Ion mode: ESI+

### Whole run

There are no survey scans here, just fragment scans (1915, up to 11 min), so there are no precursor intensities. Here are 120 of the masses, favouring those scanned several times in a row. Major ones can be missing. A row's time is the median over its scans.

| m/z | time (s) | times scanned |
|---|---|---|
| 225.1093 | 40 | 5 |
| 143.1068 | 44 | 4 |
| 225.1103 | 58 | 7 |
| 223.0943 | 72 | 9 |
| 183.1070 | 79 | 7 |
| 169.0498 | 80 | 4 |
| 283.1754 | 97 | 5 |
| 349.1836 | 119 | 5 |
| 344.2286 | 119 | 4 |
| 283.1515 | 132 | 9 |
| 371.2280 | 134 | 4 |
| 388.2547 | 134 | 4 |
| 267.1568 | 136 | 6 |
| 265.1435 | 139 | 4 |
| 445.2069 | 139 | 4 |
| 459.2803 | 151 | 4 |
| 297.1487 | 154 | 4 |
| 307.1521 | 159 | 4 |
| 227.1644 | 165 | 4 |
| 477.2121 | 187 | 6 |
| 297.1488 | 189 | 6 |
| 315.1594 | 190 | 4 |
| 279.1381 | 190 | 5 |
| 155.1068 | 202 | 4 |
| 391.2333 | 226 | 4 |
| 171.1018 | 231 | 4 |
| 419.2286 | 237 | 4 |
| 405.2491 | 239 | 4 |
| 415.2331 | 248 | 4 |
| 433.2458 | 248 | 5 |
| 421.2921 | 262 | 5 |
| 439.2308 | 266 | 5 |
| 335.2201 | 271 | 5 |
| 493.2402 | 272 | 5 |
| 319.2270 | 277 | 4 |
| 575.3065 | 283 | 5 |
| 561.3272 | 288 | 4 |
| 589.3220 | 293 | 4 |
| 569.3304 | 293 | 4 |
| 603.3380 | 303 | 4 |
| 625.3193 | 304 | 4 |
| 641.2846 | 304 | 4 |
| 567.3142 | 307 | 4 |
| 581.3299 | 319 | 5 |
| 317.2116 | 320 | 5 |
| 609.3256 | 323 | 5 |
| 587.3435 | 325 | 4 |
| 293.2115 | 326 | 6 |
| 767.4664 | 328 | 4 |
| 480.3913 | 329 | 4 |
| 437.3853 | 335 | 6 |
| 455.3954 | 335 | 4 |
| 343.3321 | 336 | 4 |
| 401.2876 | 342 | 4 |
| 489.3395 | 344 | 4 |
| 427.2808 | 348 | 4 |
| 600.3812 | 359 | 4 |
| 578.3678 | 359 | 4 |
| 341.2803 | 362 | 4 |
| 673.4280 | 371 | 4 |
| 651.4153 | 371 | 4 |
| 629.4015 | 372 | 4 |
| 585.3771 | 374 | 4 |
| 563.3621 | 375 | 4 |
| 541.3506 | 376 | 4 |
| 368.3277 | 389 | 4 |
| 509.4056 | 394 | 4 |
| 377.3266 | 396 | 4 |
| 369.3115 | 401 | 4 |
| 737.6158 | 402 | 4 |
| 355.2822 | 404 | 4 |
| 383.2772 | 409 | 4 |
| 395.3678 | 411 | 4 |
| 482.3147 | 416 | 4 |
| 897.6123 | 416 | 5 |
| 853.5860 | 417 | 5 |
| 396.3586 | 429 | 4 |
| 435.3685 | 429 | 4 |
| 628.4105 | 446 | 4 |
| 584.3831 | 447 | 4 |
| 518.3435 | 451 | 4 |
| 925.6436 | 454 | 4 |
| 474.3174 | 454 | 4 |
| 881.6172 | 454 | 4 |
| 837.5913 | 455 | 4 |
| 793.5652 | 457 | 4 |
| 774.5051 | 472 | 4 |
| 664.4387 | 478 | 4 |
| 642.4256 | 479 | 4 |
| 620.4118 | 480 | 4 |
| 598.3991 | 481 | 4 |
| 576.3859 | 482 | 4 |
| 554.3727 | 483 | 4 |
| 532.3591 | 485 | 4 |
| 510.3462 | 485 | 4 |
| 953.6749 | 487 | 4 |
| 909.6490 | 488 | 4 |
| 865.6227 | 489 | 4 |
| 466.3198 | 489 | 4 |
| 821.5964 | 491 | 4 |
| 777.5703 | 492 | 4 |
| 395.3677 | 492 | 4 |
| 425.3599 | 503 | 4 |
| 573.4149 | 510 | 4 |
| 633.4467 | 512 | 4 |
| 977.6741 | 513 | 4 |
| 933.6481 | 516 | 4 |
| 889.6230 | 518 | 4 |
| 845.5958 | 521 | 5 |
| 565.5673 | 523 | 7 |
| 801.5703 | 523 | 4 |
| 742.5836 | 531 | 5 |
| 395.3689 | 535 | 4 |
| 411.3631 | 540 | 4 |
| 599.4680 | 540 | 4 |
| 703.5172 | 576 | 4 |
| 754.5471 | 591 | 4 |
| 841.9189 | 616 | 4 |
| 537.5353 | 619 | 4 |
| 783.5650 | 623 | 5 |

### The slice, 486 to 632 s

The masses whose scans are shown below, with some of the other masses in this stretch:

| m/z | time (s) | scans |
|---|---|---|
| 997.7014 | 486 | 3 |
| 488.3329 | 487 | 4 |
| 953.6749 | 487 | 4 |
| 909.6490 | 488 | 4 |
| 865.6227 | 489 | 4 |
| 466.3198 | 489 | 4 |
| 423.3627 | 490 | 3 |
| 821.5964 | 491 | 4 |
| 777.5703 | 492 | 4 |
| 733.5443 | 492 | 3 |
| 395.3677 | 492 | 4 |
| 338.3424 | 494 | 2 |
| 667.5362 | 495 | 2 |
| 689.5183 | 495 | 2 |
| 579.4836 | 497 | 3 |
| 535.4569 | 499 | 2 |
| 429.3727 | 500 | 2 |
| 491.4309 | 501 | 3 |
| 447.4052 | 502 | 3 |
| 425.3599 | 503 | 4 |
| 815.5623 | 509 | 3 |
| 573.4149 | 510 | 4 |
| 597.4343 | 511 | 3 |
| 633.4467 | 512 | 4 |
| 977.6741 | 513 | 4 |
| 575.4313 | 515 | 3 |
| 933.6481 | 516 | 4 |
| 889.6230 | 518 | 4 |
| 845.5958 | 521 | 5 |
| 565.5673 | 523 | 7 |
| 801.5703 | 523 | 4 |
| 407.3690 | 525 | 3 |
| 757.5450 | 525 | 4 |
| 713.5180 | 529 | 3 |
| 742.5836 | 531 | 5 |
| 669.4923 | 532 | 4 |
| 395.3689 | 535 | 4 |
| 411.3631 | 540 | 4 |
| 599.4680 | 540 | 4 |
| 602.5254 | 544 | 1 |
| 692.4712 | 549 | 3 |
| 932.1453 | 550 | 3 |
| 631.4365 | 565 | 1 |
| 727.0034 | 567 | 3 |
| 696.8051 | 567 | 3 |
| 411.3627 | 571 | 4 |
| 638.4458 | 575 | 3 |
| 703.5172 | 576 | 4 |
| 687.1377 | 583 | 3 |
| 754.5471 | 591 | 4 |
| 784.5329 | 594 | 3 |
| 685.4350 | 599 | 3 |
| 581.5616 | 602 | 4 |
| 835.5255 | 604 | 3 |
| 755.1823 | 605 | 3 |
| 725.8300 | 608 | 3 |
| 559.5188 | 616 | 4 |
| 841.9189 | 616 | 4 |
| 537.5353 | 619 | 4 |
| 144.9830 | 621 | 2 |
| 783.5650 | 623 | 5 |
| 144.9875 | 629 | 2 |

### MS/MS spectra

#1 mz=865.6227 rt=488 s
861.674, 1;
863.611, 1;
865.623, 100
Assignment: Ion formula probably C44H90NaO14+. This ion alone may not settle the call.

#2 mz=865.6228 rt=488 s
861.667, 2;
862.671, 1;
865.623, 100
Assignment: Ion formula probably C44H90NaO14+. This ion alone may not settle the call.

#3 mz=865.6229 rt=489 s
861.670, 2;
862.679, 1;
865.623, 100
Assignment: Ion formula probably C44H90NaO14+. This ion alone may not settle the call.

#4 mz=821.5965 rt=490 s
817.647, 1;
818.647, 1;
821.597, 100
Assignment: Ion formula probably C42H86NaO13+. This ion alone may not settle the call.

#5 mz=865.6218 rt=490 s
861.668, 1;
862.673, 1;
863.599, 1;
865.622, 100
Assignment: Ion formula probably C44H90NaO14+. This ion alone may not settle the call.

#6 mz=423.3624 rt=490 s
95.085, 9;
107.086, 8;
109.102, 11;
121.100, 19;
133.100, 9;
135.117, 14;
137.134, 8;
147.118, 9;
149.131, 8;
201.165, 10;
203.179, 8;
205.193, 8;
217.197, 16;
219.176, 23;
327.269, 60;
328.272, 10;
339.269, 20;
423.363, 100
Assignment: Likely formula C30H46O ([M+H]+, ion C30H47O+). (p = 0.84).
Annotated peaks: 95.085: C7H11+; 107.086: C8H11+; 109.102: C8H13+; 121.100: C9H13+; 133.100: C10H13+; 135.117: C10H15+; 203.179: C15H23+; 327.269: C23H35O+; 339.269: C24H35O+; 423.363: precursor

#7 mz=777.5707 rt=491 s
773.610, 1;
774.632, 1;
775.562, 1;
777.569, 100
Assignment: Ion formula probably C40H82NaO12+. This ion alone may not settle the call.

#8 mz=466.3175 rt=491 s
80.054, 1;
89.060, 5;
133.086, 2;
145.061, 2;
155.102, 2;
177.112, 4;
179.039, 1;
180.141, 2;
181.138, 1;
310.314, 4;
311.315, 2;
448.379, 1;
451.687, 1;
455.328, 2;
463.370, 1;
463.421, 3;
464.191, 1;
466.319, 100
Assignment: Small ions: 145.061 C5H9N2O3+, 133.086 C6H13O3+, 89.060 C4H9O2+.

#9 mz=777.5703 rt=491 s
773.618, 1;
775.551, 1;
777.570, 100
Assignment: Ion formula probably C40H82NaO12+. This ion alone may not settle the call.

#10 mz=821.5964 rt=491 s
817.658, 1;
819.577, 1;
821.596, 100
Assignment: Ion formula probably C42H86NaO13+. This ion alone may not settle the call.

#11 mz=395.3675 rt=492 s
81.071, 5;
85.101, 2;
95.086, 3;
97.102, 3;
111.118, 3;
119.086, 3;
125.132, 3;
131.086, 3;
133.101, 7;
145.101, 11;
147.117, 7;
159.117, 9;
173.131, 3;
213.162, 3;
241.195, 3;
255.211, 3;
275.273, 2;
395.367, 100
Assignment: Ion formula probably C29H47+. (p = 0.88). Class: Steroids and steroid derivatives.
Annotated peaks: 81.071: C6H9+; 85.101: C6H13+; 95.086: C7H11+; 97.102: C7H13+; 119.086: C9H11+; 125.132: C9H17+; 131.086: C10H11+; 133.101: C10H13+; 145.101: C11H13+; 147.117: C11H15+; 159.117: C12H15+; 241.195: C18H25+; 255.211: C19H27+; 275.273: C20H35+; 395.367: precursor
Structure candidates, most likely first: Ikshusterol, CCC(CCC(C)C1CCC2C3C(O)C=C4CC(O)CCC4(C)C3CCC12C)C(C)C as [M+H-2H2O]+ 0.19; Stigmast-4-ene-3,6-diol, CCC(CCC(C)C1CCC2C3CC(O)C4=CC(O)CCC4(C)C3CCC12C)C(C)C as [M+H-2H2O]+ 0.04; CCC(CCC(C)C1CCC2C3C=CC4=CC=CCC4(C)C3CCC12C)C(C)C as [M+H]+ 0.04; none of these 0.73

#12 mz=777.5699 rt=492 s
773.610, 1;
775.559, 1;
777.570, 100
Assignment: Ion formula probably C40H82NaO12+. This ion alone may not settle the call.

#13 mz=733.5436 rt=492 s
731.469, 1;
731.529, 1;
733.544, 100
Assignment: Ion formula probably C38H78NaO11+. This ion alone may not settle the call.

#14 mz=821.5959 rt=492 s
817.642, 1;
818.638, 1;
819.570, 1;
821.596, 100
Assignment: Ion formula probably C42H86NaO13+. This ion alone may not settle the call.

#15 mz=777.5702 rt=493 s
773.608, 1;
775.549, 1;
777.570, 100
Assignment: Composition C40H82NaO12+; not identified further. This ion alone may not settle the call.

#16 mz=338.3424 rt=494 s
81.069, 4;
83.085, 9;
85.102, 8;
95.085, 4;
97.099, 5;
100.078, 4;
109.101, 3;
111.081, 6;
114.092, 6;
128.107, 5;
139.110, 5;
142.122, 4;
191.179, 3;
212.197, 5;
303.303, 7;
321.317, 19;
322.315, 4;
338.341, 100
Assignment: Likely formula C22H43NO ([M+H]+, ion C22H44NO+).

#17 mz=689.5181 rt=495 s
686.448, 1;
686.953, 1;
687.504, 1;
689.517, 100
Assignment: Ion formula probably C36H74NaO10+. This ion alone may not settle the call.

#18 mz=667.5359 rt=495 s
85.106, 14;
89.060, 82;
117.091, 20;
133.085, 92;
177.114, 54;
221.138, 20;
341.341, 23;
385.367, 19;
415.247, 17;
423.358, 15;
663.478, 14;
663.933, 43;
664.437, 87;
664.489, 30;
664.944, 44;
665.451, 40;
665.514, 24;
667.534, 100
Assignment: Ion formula probably C36H75O10+.

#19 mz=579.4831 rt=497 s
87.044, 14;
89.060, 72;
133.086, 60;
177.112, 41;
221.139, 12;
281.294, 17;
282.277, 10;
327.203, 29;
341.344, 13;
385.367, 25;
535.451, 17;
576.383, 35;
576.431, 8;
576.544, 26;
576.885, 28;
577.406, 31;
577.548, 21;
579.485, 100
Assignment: Ion formula probably C32H67O8+. A better scan would help confirm this.

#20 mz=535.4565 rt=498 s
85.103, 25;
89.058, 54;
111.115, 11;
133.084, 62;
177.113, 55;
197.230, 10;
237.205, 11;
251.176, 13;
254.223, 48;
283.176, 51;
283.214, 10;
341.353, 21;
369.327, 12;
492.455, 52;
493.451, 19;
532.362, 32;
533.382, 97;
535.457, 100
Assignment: Ion formula probably C30H63O7+.

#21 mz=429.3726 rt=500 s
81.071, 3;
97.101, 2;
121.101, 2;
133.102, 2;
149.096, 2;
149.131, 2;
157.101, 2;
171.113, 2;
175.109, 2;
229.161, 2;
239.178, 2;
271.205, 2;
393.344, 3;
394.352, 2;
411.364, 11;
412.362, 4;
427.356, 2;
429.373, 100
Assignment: Ion formula probably C29H49O2+.

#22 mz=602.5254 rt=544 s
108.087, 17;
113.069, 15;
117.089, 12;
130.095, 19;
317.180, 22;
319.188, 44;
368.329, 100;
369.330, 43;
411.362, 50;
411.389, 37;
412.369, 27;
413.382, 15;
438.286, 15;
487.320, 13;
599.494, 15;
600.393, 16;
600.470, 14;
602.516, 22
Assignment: Formula candidates: C37H68N3O3+ 0.26.

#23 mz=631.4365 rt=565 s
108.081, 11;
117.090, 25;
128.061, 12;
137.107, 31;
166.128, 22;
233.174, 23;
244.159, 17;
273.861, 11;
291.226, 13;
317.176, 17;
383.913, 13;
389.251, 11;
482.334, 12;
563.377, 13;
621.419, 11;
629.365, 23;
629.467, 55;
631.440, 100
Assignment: Small ions: 137.107 C8H13N2+, 108.081 C7H10N+.

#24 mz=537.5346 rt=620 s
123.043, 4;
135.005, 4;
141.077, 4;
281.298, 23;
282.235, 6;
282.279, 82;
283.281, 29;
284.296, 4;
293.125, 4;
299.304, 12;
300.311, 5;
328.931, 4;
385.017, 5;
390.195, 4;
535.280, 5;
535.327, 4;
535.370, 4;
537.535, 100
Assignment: Likely formula C34H68N2O2 ([M+H]+, ion C34H69N2O2+). (p = 0.81).
Annotated peaks: 282.279: C18H36NO+; 299.304: C18H39N2O+; 537.535: precursor
Structure candidates for C34H68N2O2 [M+H]+, most likely first: N-[2-(hexadecanoylamino)ethyl]hexadecanamide, CCCCCCCCCCCCCCCC(=O)NCCNC(=O)CCCCCCCCCCCCCCC 0.31; 2-hexyl-N-[2-(2-hexyldecanoylamino)ethyl]decanamide, CCCCCCCCC(CCCCCC)C(=O)NCCNC(=O)C(CCCCCC)CCCCCCCC 0.05; none of these 0.64

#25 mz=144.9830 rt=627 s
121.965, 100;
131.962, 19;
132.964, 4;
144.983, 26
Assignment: Reads as inorganic or metal-containing ion. (p = 0.80)

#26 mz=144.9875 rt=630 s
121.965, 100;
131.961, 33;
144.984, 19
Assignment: Reads as inorganic or metal-containing ion. A better scan would help confirm this. (p = 0.78)

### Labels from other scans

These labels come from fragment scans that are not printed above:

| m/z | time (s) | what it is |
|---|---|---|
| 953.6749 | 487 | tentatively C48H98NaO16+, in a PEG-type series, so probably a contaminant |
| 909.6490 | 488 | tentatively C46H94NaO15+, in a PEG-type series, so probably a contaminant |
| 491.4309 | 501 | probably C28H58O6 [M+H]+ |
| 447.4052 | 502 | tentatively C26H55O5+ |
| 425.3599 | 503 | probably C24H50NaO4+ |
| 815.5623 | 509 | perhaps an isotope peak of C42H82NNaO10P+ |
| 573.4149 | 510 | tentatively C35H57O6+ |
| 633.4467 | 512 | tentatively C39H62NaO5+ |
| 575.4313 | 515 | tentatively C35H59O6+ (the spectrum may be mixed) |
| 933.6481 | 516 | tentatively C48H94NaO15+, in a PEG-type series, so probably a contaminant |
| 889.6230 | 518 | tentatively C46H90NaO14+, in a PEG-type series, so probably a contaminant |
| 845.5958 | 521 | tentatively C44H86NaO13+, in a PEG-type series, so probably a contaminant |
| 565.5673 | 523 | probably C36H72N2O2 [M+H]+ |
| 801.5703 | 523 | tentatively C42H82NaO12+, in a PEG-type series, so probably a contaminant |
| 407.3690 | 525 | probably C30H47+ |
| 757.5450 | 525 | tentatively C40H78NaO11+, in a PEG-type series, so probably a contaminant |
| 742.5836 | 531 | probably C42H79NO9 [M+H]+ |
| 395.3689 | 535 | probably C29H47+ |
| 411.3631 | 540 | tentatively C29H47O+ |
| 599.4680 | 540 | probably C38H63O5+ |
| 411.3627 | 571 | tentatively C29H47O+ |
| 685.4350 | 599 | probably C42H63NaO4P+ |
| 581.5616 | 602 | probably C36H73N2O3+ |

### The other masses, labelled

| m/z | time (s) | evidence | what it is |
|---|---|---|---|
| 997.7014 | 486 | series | likely an ethoxylated polymer, one of a series 44.026 Da apart in neutral mass |
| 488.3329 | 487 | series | likely an ethoxylated polymer, one of a series 44.026 Da apart in neutral mass |
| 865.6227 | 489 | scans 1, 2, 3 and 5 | tentatively C44H90NaO14+, in a PEG-type series, so probably a contaminant |
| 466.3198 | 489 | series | likely an ethoxylated polymer, one of a series 44.026 Da apart in neutral mass |
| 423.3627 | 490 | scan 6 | probably C30H46O [M+H]+ |
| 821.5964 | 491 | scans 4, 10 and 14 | tentatively C42H86NaO13+, in a PEG-type series, so probably a contaminant |
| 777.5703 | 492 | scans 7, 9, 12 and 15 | tentatively C40H82NaO12+, in a PEG-type series, so probably a contaminant |
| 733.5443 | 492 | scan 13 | tentatively C38H78NaO11+, in a PEG-type series, so probably a contaminant |
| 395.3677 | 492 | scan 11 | tentatively C29H47+ |
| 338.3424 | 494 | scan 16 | probably C22H43NO [M+H]+ |
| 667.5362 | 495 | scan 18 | tentatively C36H75O10+ |
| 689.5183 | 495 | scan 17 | tentatively C36H74NaO10+, in a PEG-type series, so probably a contaminant |
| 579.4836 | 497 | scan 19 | tentatively C32H67O8+ |
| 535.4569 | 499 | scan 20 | tentatively C30H63O7+ |
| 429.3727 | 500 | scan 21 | tentatively C29H49O2+ |
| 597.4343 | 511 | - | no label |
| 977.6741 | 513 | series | likely an ethoxylated polymer, one of a series 44.026 Da apart in neutral mass |
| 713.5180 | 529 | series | likely an ethoxylated polymer, one of a series 44.026 Da apart in neutral mass |
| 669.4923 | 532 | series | likely an ethoxylated polymer, one of a series 44.026 Da apart in neutral mass |
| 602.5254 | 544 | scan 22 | no label |
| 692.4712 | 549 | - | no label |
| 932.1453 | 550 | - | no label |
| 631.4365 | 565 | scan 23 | no label |
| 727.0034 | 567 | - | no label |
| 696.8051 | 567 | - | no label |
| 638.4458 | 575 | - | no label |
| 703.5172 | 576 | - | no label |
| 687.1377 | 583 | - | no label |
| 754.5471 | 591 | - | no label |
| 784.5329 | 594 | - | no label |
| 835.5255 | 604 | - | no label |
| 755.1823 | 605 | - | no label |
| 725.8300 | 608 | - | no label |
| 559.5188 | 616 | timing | probably [M+Na]+ of the molecule that gives 537.5353 (C34H68N2O2) |
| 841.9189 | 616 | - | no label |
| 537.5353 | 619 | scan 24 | probably C34H68N2O2 [M+H]+ |
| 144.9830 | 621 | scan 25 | probably an inorganic or metal-containing ion |
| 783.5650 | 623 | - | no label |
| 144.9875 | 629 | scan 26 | probably an inorganic or metal-containing ion |

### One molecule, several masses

- At 619 s, 2 masses probably come from one molecule, C34H68N2O2: 537.5353 [M+H]+ and 559.5188 [M+Na]+.